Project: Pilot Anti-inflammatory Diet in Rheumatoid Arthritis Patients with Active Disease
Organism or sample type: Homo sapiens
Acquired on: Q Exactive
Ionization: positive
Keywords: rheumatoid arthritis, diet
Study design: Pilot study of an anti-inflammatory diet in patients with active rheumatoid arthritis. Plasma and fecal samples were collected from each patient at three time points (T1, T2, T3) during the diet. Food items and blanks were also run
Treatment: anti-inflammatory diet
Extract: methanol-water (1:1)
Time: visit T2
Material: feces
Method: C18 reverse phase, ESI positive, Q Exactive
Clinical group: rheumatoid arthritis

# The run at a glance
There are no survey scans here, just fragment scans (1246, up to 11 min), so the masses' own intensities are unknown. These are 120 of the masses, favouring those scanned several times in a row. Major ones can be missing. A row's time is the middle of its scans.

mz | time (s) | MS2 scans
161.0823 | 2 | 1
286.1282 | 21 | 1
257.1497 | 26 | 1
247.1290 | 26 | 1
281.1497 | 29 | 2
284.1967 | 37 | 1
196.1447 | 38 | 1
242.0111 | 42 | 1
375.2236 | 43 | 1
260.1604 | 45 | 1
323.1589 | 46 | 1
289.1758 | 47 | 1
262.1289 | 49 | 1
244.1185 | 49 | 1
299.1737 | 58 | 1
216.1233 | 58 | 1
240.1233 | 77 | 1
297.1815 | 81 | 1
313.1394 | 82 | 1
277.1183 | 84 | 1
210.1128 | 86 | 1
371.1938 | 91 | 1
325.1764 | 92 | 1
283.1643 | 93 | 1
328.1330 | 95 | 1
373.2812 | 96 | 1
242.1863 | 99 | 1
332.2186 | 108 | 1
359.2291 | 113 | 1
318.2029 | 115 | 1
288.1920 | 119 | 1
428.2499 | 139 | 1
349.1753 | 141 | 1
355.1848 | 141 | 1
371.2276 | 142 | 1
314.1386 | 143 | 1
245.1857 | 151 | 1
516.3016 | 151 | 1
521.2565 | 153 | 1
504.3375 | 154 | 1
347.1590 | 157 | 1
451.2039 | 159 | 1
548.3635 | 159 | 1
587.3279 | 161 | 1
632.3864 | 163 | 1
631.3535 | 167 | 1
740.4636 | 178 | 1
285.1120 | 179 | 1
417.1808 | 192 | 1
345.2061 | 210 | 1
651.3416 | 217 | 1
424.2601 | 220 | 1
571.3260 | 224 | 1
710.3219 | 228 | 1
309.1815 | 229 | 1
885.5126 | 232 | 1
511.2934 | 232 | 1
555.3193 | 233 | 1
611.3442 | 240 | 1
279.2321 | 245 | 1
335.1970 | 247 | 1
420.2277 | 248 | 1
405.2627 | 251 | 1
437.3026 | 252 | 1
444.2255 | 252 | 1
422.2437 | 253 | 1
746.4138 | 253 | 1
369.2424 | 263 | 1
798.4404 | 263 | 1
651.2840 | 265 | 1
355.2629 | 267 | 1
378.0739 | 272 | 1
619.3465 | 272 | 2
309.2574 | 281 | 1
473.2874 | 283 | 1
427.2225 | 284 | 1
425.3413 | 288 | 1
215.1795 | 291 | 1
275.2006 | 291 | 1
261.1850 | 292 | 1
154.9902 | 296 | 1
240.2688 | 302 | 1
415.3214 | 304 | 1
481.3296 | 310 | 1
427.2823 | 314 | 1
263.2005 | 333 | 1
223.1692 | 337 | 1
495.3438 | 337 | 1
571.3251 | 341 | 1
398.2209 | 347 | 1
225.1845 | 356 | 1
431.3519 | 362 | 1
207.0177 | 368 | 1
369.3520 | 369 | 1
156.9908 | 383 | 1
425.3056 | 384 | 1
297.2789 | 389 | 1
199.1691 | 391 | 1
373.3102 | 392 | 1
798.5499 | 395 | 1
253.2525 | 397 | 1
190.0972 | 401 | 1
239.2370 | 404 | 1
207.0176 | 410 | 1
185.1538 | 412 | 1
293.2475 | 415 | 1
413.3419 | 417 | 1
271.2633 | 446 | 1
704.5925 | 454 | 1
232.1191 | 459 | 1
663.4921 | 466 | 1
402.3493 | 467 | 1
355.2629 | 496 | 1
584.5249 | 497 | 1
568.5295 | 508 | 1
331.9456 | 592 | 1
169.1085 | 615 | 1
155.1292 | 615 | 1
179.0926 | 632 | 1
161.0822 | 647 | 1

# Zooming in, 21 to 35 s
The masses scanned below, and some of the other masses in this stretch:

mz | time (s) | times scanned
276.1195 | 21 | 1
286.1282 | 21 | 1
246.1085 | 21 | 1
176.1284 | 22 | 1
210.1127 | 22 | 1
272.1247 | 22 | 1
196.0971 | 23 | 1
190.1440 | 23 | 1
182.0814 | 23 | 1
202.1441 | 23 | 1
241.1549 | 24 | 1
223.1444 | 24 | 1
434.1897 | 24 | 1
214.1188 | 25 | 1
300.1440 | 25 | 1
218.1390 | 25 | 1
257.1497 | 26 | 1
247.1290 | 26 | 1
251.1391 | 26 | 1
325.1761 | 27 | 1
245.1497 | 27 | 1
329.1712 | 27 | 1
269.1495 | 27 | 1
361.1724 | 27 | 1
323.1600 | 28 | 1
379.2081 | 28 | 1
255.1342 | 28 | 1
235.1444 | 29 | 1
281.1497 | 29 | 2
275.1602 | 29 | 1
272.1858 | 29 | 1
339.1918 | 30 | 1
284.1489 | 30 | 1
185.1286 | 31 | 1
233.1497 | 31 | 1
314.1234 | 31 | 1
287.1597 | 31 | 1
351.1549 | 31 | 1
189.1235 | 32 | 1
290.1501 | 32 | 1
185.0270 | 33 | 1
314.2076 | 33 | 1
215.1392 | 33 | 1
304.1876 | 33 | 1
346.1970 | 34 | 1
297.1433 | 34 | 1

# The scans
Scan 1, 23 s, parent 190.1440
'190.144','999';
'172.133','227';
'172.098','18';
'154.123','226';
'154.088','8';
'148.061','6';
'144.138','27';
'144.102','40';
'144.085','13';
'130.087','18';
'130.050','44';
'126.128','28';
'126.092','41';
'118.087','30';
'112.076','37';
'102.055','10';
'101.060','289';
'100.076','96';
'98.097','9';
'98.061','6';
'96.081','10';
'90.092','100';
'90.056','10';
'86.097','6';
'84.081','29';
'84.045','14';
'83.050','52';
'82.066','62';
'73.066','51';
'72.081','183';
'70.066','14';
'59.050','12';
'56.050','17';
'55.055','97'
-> Likely formula C9H19NO3 ([M+H]+, ion C9H20NO3+).
Assigned peaks:
m/z 55.055 C4H7+
m/z 56.050 C3H6N+
m/z 59.050 C3H7O+
m/z 70.066 C4H8N+
m/z 72.081 C4H10N+
m/z 73.066 C4H9O+
m/z 82.066 C5H8N+
m/z 83.050 C5H7O+
m/z 84.045 C4H6NO+
m/z 84.081 C5H10N+
m/z 90.092 C4H12NO+
m/z 100.076 C5H10NO+ loss of C4H10O2
m/z 101.060 C5H9O2+ loss of C4H11NO
m/z 112.076 C6H10NO+
m/z 118.087 C5H12NO2+ loss of C4H8O
m/z 126.092 C7H12NO+
m/z 126.128 C8H16N+ loss of CH2O2 + H2O
m/z 130.087 C6H12NO2+ loss of C3H8O
m/z 144.102 C7H14NO2+ loss of C2H6O
m/z 144.138 C8H18NO+ loss of CH2O2
m/z 154.123 C9H16NO+ loss of 2 H2O
m/z 172.133 C9H18NO2+ loss of H2O
m/z 190.144 C9H20NO3+ (precursor)
Ranked candidates for C9H19NO3 [M+H]+:
CC(O)C(C)NCCCCC(=O)O (in silico), p=0.08
5-(4-hydroxybutylamino)pentanoic acid, O=C(O)CCCCNCCCCO, p=0.07
not listed, p=0.85

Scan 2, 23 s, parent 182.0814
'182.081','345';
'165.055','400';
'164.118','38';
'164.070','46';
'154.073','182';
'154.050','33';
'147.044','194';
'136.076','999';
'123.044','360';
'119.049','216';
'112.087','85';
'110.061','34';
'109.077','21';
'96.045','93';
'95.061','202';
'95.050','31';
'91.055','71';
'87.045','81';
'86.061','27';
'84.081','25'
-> Formula C9H11NO3, ion [M+H]+. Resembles Tyrosine (NC(Cc1ccc(O)cc1)C(=O)O) but not peak for peak; possibly an isomer.
Assigned peaks:
m/z 91.055 C7H7+ loss of C2H5NO3
m/z 95.050 C6H7O+ loss of C3H5NO2
m/z 119.049 C8H7O+ loss of CH5NO2
m/z 123.044 C7H7O2+ loss of C2H5NO
m/z 136.076 C8H10NO+ loss of CH2O2
m/z 147.044 C9H7O2+ loss of H2O + NH3
m/z 165.055 C9H9O3+ loss of NH3
m/z 182.081 C9H12NO3+ (precursor)

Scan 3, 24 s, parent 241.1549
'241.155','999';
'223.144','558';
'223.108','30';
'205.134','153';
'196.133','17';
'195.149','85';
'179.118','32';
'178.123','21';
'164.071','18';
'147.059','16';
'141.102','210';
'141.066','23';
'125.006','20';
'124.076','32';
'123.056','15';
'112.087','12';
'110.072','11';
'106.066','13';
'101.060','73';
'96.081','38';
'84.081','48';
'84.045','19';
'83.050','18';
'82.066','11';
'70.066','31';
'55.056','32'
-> Composition C12H21N2O3+; not identified further.
Assigned peaks:
m/z 70.066 C4H8N+
m/z 84.081 C5H10N+
m/z 96.081 C6H10N+
m/z 101.060 C5H9O2+
m/z 124.076 C7H10NO+
m/z 141.066 C6H9N2O2+
m/z 141.102 C7H13N2O+
m/z 179.118 C10H15N2O+ loss of C2H6O2
m/z 195.149 C11H19N2O+ loss of CH2O2
m/z 205.134 C12H17N2O+ loss of 2 H2O
m/z 223.144 C12H19N2O2+ loss of H2O
m/z 241.155 C12H21N2O3+ (precursor)
Ranked candidates for C12H20N2O3 [M+H]+:
O=C(O)CCCCN1CCCC2C(=O)NCC21, p=0.17
not listed, p=0.83

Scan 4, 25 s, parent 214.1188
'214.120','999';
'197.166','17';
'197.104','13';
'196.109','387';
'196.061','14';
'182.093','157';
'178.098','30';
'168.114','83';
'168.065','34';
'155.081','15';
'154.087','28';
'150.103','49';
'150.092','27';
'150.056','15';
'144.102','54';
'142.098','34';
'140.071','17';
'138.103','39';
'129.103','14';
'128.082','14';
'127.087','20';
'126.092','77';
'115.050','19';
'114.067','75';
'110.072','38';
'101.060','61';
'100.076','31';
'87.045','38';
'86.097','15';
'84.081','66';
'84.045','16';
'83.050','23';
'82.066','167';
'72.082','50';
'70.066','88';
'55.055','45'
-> Likely formula C9H15N3O3 ([M+H]+, ion C9H16N3O3+). Likely class: Carboxylic acids and derivatives.
Assigned peaks:
m/z 55.055 C4H7+
m/z 70.066 C4H8N+
m/z 72.082 C4H10N+
m/z 82.066 C5H8N+
m/z 83.050 C5H7O+
m/z 84.045 C4H6NO+
m/z 84.081 C5H10N+
m/z 87.045 C4H7O2+
m/z 100.076 C5H10NO+
m/z 101.060 C5H9O2+
m/z 110.072 C5H8N3+
m/z 114.067 C4H8N3O+
m/z 115.050 C4H7N2O2+ loss of C5H9NO
m/z 126.092 C7H12NO+ loss of C2H4N2O2
m/z 127.087 C6H11N2O+ loss of C3H5NO2
m/z 138.103 C7H12N3+ loss of C2H4O3
m/z 140.071 C7H10NO2+ loss of C2H6N2O
m/z 142.098 C6H12N3O+ loss of C3H4O2
m/z 144.102 C7H14NO2+ loss of C2H2N2O
m/z 150.103 C8H12N3+ loss of CH2O2 + H2O
m/z 154.087 C8H12NO2+ loss of CH4N2O
m/z 168.065 C8H10NO3+ loss of CH6N2
m/z 168.114 C8H14N3O+ loss of CH2O2
m/z 178.098 C9H12N3O+ loss of 2 H2O
m/z 182.093 C8H12N3O2+ loss of CH4O
m/z 196.109 C9H14N3O2+ loss of H2O
m/z 214.120 C9H16N3O3+ (precursor)
Ranked candidates for C9H15N3O3 [M+H]+:
CC(C)C(NC(=O)C=CC(=N)N)C(=O)O (in silico), p=0.15
not listed, p=0.85

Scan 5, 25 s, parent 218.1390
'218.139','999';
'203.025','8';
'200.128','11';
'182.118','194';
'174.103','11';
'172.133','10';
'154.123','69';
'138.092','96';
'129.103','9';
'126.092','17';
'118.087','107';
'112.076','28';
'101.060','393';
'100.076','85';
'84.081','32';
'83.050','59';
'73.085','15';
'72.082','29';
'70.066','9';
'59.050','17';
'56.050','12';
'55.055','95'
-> Composition C10H20NO4+; not identified further.
Assigned peaks:
m/z 55.055 C4H7+
m/z 59.050 C3H7O+
m/z 72.082 C4H10N+
m/z 83.050 C5H7O+
m/z 84.081 C5H10N+
m/z 100.076 C5H10NO+
m/z 101.060 C5H9O2+
m/z 112.076 C6H10NO+
m/z 118.087 C5H12NO2+
m/z 126.092 C7H12NO+ loss of C3H8O3
m/z 138.092 C8H12NO+
m/z 154.123 C9H16NO+ loss of CH2O2 + H2O
m/z 182.118 C10H16NO2+ loss of 2 H2O
m/z 218.139 C10H20NO4+ (precursor)

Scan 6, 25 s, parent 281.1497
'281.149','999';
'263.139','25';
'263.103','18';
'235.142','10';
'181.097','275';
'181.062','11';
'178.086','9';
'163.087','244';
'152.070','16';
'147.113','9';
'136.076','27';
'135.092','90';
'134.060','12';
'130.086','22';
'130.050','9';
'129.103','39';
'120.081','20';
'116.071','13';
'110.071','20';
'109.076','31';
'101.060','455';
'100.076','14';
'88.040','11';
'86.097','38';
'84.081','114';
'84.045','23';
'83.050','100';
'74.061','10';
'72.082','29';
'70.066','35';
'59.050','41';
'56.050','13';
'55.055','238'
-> Tentative composition C14H21N2O4+. This ion alone may not settle the call.
Assigned peaks:
m/z 55.055 C4H7+
m/z 59.050 C3H7O+
m/z 70.066 C4H8N+
m/z 72.082 C4H10N+
m/z 83.050 C5H7O+
m/z 84.045 C4H6NO+
m/z 84.081 C5H10N+
m/z 86.097 C5H12N+
m/z 101.060 C5H9O2+
m/z 109.076 C6H9N2+
m/z 120.081 C8H10N+
m/z 129.103 C6H13N2O+
m/z 130.086 C6H12NO2+
m/z 135.092 C8H11N2+
m/z 136.076 C8H10NO+
m/z 163.087 C9H11N2O+
m/z 181.097 C9H13N2O2+
m/z 281.149 C14H21N2O4+ (precursor)

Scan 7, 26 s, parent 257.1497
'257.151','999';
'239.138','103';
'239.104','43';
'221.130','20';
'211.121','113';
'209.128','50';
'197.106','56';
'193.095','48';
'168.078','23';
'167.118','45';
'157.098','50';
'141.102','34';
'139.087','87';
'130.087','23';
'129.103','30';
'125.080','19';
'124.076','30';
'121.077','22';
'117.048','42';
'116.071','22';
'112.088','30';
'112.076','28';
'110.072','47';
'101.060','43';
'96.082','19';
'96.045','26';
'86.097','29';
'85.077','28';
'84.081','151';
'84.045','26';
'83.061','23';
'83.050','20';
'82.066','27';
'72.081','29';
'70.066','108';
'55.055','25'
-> Tentative composition C12H21N2O4+.
Assigned peaks:
m/z 55.055 C4H7+
m/z 70.066 C4H8N+
m/z 72.081 C4H10N+
m/z 82.066 C5H8N+
m/z 83.050 C5H7O+
m/z 83.061 C4H7N2+
m/z 84.045 C4H6NO+
m/z 84.081 C5H10N+
m/z 85.077 C4H9N2+
m/z 86.097 C5H12N+
m/z 96.045 C5H6NO+
m/z 96.082 C6H10N+
m/z 101.060 C5H9O2+
m/z 112.076 C6H10NO+
m/z 116.071 C5H10NO2+
m/z 121.077 C7H9N2+
m/z 124.076 C7H10NO+
m/z 129.103 C6H13N2O+
m/z 130.087 C6H12NO2+
m/z 139.087 C7H11N2O+
m/z 141.102 C7H13N2O+
m/z 157.098 C7H13N2O2+
m/z 167.118 C9H15N2O+ loss of C3H6O3
m/z 168.078 C9H12O3+•
m/z 197.106 C10H15NO3+•
m/z 209.128 C11H17N2O2+ loss of CH4O2
m/z 211.121 C11H17NO3+•
m/z 221.130 C12H17N2O2+ loss of 2 H2O
m/z 257.151 C12H21N2O4+ (precursor)

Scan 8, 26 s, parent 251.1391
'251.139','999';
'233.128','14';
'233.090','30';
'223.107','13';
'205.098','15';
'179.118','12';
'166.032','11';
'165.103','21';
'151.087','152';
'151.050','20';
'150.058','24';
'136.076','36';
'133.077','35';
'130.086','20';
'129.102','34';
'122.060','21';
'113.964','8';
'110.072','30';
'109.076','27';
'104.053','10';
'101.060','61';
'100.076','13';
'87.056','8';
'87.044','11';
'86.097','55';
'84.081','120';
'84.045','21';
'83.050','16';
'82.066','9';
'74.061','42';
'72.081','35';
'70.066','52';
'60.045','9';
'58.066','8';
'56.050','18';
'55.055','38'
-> Composition C13H19N2O3+; not identified further.
Assigned peaks:
m/z 55.055 C4H7+
m/z 56.050 C3H6N+
m/z 58.066 C3H8N+
m/z 60.045 C2H6NO+
m/z 70.066 C4H8N+
m/z 72.081 C4H10N+
m/z 74.061 C3H8NO+
m/z 82.066 C5H8N+
m/z 83.050 C5H7O+
m/z 84.045 C4H6NO+
m/z 84.081 C5H10N+
m/z 86.097 C5H12N+
m/z 87.044 C4H7O2+
m/z 87.056 C3H7N2O+
m/z 100.076 C5H10NO+
m/z 101.060 C5H9O2+
m/z 109.076 C6H9N2+
m/z 122.060 C7H8NO+
m/z 129.102 C6H13N2O+
m/z 130.086 C6H12NO2+
m/z 133.077 C8H9N2+
m/z 136.076 C8H10NO+
m/z 151.050 C7H7N2O2+
m/z 151.087 C8H11N2O+
m/z 165.103 C9H13N2O+ loss of C4H6O2
m/z 179.118 C10H15N2O+ loss of C3H4O2
m/z 205.098 C11H13N2O2+ loss of C2H6O
m/z 251.139 C13H19N2O3+ (precursor)

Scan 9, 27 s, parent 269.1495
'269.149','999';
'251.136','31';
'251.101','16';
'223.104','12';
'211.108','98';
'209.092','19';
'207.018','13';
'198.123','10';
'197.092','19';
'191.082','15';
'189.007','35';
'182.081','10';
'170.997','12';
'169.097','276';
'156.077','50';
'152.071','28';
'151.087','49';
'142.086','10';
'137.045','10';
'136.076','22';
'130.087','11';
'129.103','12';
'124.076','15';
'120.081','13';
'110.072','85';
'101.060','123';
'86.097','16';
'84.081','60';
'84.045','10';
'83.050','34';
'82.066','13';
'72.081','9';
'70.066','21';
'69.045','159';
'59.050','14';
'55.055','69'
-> Tentative composition C13H21N2O4+.
Assigned peaks:
m/z 55.055 C4H7+
m/z 59.050 C3H7O+
m/z 69.045 C3H5N2+
m/z 70.066 C4H8N+
m/z 82.066 C5H8N+
m/z 83.050 C5H7O+
m/z 84.081 C5H10N+
m/z 86.097 C5H12N+
m/z 101.060 C5H9O2+
m/z 120.081 C8H10N+
m/z 124.076 C7H10NO+
m/z 129.103 C6H13N2O+
m/z 130.087 C6H12NO2+
m/z 136.076 C8H10NO+
m/z 151.087 C8H11N2O+
m/z 152.071 C8H10NO2+
m/z 169.097 C8H13N2O2+
m/z 191.082 C10H11N2O2+
m/z 197.092 C9H13N2O3+ loss of C4H8O
m/z 209.092 C10H13N2O3+ loss of C3H8O
m/z 211.108 C10H15N2O3+ loss of C3H6O
m/z 269.149 C13H21N2O4+ (precursor)

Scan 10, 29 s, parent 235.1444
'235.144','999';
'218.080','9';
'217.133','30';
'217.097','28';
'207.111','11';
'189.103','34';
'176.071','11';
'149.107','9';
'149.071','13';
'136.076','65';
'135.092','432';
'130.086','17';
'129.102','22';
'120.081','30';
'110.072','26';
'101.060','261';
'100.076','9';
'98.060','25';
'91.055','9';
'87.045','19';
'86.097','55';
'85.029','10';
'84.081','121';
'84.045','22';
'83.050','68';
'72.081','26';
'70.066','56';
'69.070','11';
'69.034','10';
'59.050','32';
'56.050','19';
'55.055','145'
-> Composition C13H19N2O2+; not identified further.
Assigned peaks:
m/z 55.055 C4H7+
m/z 56.050 C3H6N+
m/z 59.050 C3H7O+
m/z 70.066 C4H8N+
m/z 72.081 C4H10N+
m/z 83.050 C5H7O+
m/z 84.045 C4H6NO+
m/z 84.081 C5H10N+
m/z 86.097 C5H12N+
m/z 87.045 C4H7O2+
m/z 98.060 C5H8NO+
m/z 101.060 C5H9O2+
m/z 120.081 C8H10N+
m/z 129.102 C6H13N2O+
m/z 130.086 C6H12NO2+
m/z 135.092 C8H11N2+
m/z 136.076 C8H10NO+ loss of C5H9NO
m/z 189.103 C11H13N2O+ loss of C2H6O
m/z 235.144 C13H19N2O2+ (precursor)

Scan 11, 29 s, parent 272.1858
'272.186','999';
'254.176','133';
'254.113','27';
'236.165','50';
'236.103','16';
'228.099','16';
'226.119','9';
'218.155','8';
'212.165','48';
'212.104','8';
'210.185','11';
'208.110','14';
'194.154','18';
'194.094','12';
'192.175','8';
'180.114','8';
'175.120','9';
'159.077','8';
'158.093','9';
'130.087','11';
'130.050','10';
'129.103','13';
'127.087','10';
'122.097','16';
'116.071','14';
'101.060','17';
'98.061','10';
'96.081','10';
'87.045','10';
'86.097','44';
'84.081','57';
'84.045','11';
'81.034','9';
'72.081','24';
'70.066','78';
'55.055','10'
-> Likely formula C14H25NO4 ([M+H]+, ion C14H26NO4+).
Assigned peaks:
m/z 55.055 C4H7+
m/z 70.066 C4H8N+
m/z 72.081 C4H10N+
m/z 81.034 C5H5O+
m/z 84.045 C4H6NO+
m/z 84.081 C5H10N+
m/z 86.097 C5H12N+
m/z 87.045 C4H7O2+
m/z 96.081 C6H10N+
m/z 98.061 C5H8NO+
m/z 101.060 C5H9O2+
m/z 116.071 C5H10NO2+
m/z 122.097 C8H12N+
m/z 130.050 C5H8NO3+
m/z 130.087 C6H12NO2+
m/z 192.175 C13H22N+ loss of CH4O4
m/z 194.154 C12H20NO+ loss of C2H6O3
m/z 208.110 C12H16O3+•
m/z 210.185 C13H24NO+ loss of CH2O3
m/z 212.165 C12H22NO2+ loss of C2H4O2
m/z 218.155 C14H20NO+ loss of 3 H2O
m/z 236.165 C14H22NO2+ loss of 2 H2O
m/z 254.176 C14H24NO3+ loss of H2O
m/z 272.186 C14H26NO4+ (precursor)

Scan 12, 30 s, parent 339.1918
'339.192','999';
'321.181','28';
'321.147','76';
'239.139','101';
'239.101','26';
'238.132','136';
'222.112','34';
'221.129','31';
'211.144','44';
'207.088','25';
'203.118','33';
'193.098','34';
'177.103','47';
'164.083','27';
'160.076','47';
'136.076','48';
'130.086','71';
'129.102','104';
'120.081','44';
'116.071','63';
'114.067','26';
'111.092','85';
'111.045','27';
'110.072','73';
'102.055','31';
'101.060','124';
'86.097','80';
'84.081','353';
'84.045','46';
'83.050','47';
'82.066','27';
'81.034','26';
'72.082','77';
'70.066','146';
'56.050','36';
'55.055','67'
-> Tentative formulas, best first: C17H27N2O5+, score 0.89. The first would be C17H26N2O5 as [M+H]+. If C17H27N2O5+: assigned ions: 321.181 C17H25N2O4+, 239.139 C12H19N2O3+, 222.112 C12H16NO3+, 221.129 C12H17N2O2+, 211.144 C11H19N2O2+, 203.118 C12H15N2O+, 193.098 C10H13N2O2+, 177.103 C10H13N2O+, 160.076 C10H10NO+, 136.076 C8H10NO+, 130.086 C6H12NO2+, 129.102 C6H13N2O+, 120.081 C8H10N+, 116.071 C5H10NO2+, 111.092 C6H11N2+, 111.045 C6H7O2+, 102.055 C4H8NO2+, 101.060 C5H9O2+, 86.097 C5H12N+, 84.081 C5H10N+, 84.045 C4H6NO+, 83.050 C5H7O+, 82.066 C5H8N+, 81.034 C5H5O+, 72.082 C4H10N+, 70.066 C4H8N+, 56.050 C3H6N+, 55.055 C4H7+.

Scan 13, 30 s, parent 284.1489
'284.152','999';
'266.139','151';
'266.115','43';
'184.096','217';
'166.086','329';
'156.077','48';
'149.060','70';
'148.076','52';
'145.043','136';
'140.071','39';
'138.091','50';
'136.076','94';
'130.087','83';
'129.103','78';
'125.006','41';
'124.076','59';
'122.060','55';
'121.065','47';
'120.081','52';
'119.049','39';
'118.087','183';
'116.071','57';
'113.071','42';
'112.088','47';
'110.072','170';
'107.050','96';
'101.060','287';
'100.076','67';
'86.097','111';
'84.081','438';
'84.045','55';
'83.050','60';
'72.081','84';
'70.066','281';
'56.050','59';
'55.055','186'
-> Precursor loses H2O to 266.139, C6H10O4 to 138.091. Tentative formulas, best first: C14H22NO5+, score 0.88. The first would be C14H21NO5 as [M+H]+. If C14H22NO5+: fragments: 266.139 C14H20NO4+, 166.086 C9H12NO2+, 149.060 C9H9O2+, 148.076 C9H10NO+, 140.071 C7H10NO2+, 138.091 C8H12NO+, 136.076 C8H10NO+, 130.087 C6H12NO2+, 124.076 C7H10NO+, 122.060 C7H8NO+, 121.065 C8H9O+, 120.081 C8H10N+, 119.049 C8H7O+, 118.087 C5H12NO2+, 116.071 C5H10NO2+, 107.050 C7H7O+, 101.060 C5H9O2+, 100.076 C5H10NO+, 86.097 C5H12N+, 84.081 C5H10N+, 84.045 C4H6NO+, 83.050 C5H7O+, 72.081 C4H10N+, 70.066 C4H8N+, 56.050 C3H6N+, 55.055 C4H7+.

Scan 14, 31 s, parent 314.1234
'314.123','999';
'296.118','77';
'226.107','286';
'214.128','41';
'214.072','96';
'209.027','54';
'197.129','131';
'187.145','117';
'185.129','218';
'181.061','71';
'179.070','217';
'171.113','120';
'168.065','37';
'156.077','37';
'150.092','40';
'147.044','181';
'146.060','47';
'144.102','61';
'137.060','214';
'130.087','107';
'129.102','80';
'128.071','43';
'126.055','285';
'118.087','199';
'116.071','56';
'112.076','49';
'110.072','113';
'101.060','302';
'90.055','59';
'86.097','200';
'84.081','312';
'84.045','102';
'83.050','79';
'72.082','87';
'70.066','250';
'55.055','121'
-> Composition C14H20NO7+; not identified further. A better scan would help confirm this.
Assigned peaks:
m/z 55.055 C4H7+
m/z 70.066 C4H8N+
m/z 72.082 C4H10N+
m/z 83.050 C5H7O+
m/z 84.045 C4H6NO+
m/z 84.081 C5H10N+
m/z 86.097 C5H12N+
m/z 90.055 C3H8NO2+
m/z 101.060 C5H9O2+
m/z 112.076 C6H10NO+
m/z 116.071 C5H10NO2+
m/z 118.087 C5H12NO2+
m/z 126.055 C6H8NO2+
m/z 128.071 C6H10NO2+
m/z 130.087 C6H12NO2+
m/z 137.060 C8H9O2+
m/z 144.102 C7H14NO2+
m/z 146.060 C9H8NO+
m/z 147.044 C9H7O2+
m/z 150.092 C9H12NO+
m/z 168.065 C8H10NO3+
m/z 179.070 C10H11O3+
m/z 214.072 C9H12NO5+
m/z 226.107 C11H16NO4+ loss of C3H4O3
m/z 314.123 C14H20NO7+ (precursor)

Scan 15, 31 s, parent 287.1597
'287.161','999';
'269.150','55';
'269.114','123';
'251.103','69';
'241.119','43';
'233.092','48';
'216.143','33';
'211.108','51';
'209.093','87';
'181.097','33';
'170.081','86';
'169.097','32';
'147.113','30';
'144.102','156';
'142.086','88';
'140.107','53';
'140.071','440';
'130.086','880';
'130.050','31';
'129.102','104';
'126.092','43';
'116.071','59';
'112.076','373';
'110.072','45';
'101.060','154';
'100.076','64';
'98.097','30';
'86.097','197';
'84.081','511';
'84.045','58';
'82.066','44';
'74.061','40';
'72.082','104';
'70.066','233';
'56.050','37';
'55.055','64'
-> Likely formula C13H22N2O5 ([M+H]+, ion C13H23N2O5+). Likely class: Carboxylic acids and derivatives.
Assigned peaks:
m/z 55.055 C4H7+
m/z 56.050 C3H6N+
m/z 70.066 C4H8N+
m/z 72.082 C4H10N+
m/z 74.061 C3H8NO+
m/z 82.066 C5H8N+
m/z 84.045 C4H6NO+
m/z 84.081 C5H10N+
m/z 86.097 C5H12N+
m/z 100.076 C5H10NO+
m/z 101.060 C5H9O2+
m/z 112.076 C6H10NO+
m/z 116.071 C5H10NO2+
m/z 126.092 C7H12NO+
m/z 129.102 C6H13N2O+
m/z 130.086 C6H12NO2+
m/z 140.071 C7H10NO2+
m/z 140.107 C8H14NO+
m/z 142.086 C7H12NO2+
m/z 144.102 C7H14NO2+
m/z 170.081 C8H12NO3+
m/z 209.093 C10H13N2O3+
m/z 211.108 C10H15N2O3+ loss of C3H8O2
m/z 241.119 C11H17N2O4+ loss of C2H6O
m/z 269.150 C13H21N2O4+ loss of H2O
m/z 287.161 C13H23N2O5+ (precursor)

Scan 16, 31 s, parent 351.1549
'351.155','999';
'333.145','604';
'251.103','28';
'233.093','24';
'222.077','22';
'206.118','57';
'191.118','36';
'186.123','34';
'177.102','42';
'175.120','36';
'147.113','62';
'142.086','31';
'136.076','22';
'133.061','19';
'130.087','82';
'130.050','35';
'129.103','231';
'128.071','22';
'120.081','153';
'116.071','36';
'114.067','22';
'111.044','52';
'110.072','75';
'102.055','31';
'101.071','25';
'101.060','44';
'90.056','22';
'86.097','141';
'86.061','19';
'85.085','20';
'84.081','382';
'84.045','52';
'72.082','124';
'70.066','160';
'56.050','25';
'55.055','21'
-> Formula C17H22N2O6 ([M+H]+), rings plus double bonds: 8. No structure assigned.
Assigned peaks:
m/z 56.050 C3H6N+
m/z 70.066 C4H8N+
m/z 72.082 C4H10N+
m/z 84.045 C4H6NO+
m/z 84.081 C5H10N+
m/z 86.097 C5H12N+
m/z 101.060 C5H9O2+
m/z 101.071 C4H9N2O+
m/z 102.055 C4H8NO2+
m/z 111.044 C6H7O2+
m/z 116.071 C5H10NO2+
m/z 120.081 C8H10N+
m/z 129.103 C6H13N2O+
m/z 130.050 C5H8NO3+
m/z 130.087 C6H12NO2+
m/z 142.086 C7H12NO2+
m/z 147.113 C6H15N2O2+
m/z 177.102 C10H13N2O+
m/z 191.118 C11H15N2O+
m/z 206.118 C12H16NO2+
m/z 251.103 C12H15N2O4+
m/z 333.145 C17H21N2O5+ loss of H2O
m/z 351.155 C17H23N2O6+ (precursor)

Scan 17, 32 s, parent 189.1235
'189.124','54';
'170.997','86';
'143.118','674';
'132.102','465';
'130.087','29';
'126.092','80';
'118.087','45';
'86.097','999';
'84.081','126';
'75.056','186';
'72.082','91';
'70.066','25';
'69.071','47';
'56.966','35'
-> Putatively Gly-Ile (C8H16N2O3, [M+H]+): CCC(C)C(N=C(O)CN)C(=O)O The isomer Gly-Leu (CC(C)CC(NC(=O)CN)C(=O)O) fits about as well.
Assigned peaks:
m/z 69.071 C5H9+
m/z 75.056 C2H7N2O+
m/z 86.097 C5H12N+
m/z 132.102 C6H14NO2+ loss of C2H3NO
m/z 143.118 C7H15N2O+ loss of CH2O2
m/z 189.124 C8H17N2O3+ (precursor)

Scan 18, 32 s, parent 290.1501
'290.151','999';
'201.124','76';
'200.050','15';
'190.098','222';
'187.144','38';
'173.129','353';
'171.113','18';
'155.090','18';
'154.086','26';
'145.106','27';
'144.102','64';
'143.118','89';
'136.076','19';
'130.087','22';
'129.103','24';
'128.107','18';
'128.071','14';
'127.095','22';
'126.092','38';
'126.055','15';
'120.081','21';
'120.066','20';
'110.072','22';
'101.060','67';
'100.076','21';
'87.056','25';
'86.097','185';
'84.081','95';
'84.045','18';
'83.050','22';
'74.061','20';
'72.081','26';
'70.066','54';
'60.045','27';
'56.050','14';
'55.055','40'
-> Tentative formulas, best first: C15H20N3O3+, score 0.77. The first would be C15H19N3O3 as [M+H]+. If C15H20N3O3+: assigned ions: 201.124 C9H17N2O3+, 190.098 C10H12N3O+, 171.113 C8H15N2O2+, 154.086 C8H12NO2+, 144.102 C7H14NO2+, 143.118 C7H15N2O+, 136.076 C8H10NO+, 130.087 C6H12NO2+, 129.103 C6H13N2O+, 128.107 C7H14NO+, 128.071 C6H10NO2+, 126.092 C7H12NO+, 126.055 C6H8NO2+, 120.081 C8H10N+, 120.066 C4H10NO3+, 110.072 C5H8N3+, 101.060 C5H9O2+, 100.076 C5H10NO+, 87.056 C3H7N2O+, 86.097 C5H12N+, 84.081 C5H10N+, 84.045 C4H6NO+, 83.050 C5H7O+, 74.061 C3H8NO+, 72.081 C4H10N+, 70.066 C4H8N+, 60.045 C2H6NO+, 55.055 C4H7+.

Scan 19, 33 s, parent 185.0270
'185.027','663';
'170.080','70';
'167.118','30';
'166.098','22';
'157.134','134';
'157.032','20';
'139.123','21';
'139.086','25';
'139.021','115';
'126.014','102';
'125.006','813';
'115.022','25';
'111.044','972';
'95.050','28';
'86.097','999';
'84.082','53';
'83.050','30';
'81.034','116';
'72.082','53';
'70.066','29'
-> Precursor loses CH2O2 to 139.021, C2H4O2 to 125.006. By mass alone: 111.044 C6H7O2+, 81.034 C5H5O+.

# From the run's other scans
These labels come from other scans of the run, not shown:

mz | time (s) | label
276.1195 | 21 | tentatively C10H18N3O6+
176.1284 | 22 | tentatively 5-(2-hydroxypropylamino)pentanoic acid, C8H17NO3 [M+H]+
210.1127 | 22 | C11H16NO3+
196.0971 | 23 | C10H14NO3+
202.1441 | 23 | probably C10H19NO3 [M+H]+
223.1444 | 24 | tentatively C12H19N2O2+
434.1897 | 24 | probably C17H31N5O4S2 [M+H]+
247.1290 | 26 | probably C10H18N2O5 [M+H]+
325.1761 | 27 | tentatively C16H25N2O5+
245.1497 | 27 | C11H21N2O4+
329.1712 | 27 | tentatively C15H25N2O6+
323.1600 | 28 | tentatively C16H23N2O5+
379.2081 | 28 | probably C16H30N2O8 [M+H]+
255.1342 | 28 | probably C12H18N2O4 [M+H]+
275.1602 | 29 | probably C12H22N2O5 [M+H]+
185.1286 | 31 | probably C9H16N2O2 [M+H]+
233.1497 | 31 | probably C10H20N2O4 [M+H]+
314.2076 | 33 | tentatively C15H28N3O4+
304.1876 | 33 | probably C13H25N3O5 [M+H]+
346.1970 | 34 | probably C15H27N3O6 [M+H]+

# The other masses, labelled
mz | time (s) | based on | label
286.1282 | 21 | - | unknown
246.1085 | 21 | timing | probably [M+2Na-H]+ of the molecule that gives 202.1441 (C10H19NO3)
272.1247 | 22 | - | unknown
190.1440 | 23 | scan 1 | probably C9H19NO3 [M+H]+
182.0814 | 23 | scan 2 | tentatively Tyrosine or an isomer, C9H11NO3 [M+H]+
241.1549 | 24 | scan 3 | C12H21N2O3+
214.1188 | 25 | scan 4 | probably C9H15N3O3 [M+H]+
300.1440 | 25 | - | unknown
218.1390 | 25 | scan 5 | C10H20NO4+
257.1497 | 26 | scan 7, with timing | probably [M+H-H2O]+ of the molecule that gives 275.1602 (C12H22N2O5)
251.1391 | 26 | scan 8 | C13H19N2O3+
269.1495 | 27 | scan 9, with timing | probably [M+H-H2O]+ of the molecule that gives 287.1597 (C13H22N2O5)
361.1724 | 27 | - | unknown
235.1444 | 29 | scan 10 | C13H19N2O2+
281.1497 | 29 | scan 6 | tentatively C14H21N2O4+
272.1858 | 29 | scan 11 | probably C14H25NO4 [M+H]+
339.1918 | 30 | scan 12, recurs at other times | unknown (perhaps background, or a peak's tail)
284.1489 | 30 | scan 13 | unknown
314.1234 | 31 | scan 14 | probably C14H20NO7+
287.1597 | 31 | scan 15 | probably C13H22N2O5 [M+H]+
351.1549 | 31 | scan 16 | probably C17H22N2O6 [M+H]+
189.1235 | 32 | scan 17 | putatively Gly-Ile or an isomer, C8H16N2O3 [M+H]+
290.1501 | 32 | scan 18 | unknown
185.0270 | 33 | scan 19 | unknown
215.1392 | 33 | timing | probably [M+H-H2O]+ of the molecule that gives 233.1497 (C10H20N2O4)
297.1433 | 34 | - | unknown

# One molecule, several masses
- At 23 s, 2 masses probably come from one molecule, C10H19NO3: 202.1441 [M+H]+ and 246.1085 [M+2Na-H]+.
- At 29 s, 2 masses probably come from one molecule, C12H22N2O5: 275.1602 [M+H]+ and 257.1497 [M+H-H2O]+.
- At 31 s, 2 masses probably come from one molecule, C10H20N2O4: 233.1497 [M+H]+ and 215.1392 [M+H-H2O]+.
- At 31 s, 2 masses probably come from one molecule, C13H22N2O5: 287.1597 [M+H]+ and 269.1495 [M+H-H2O]+.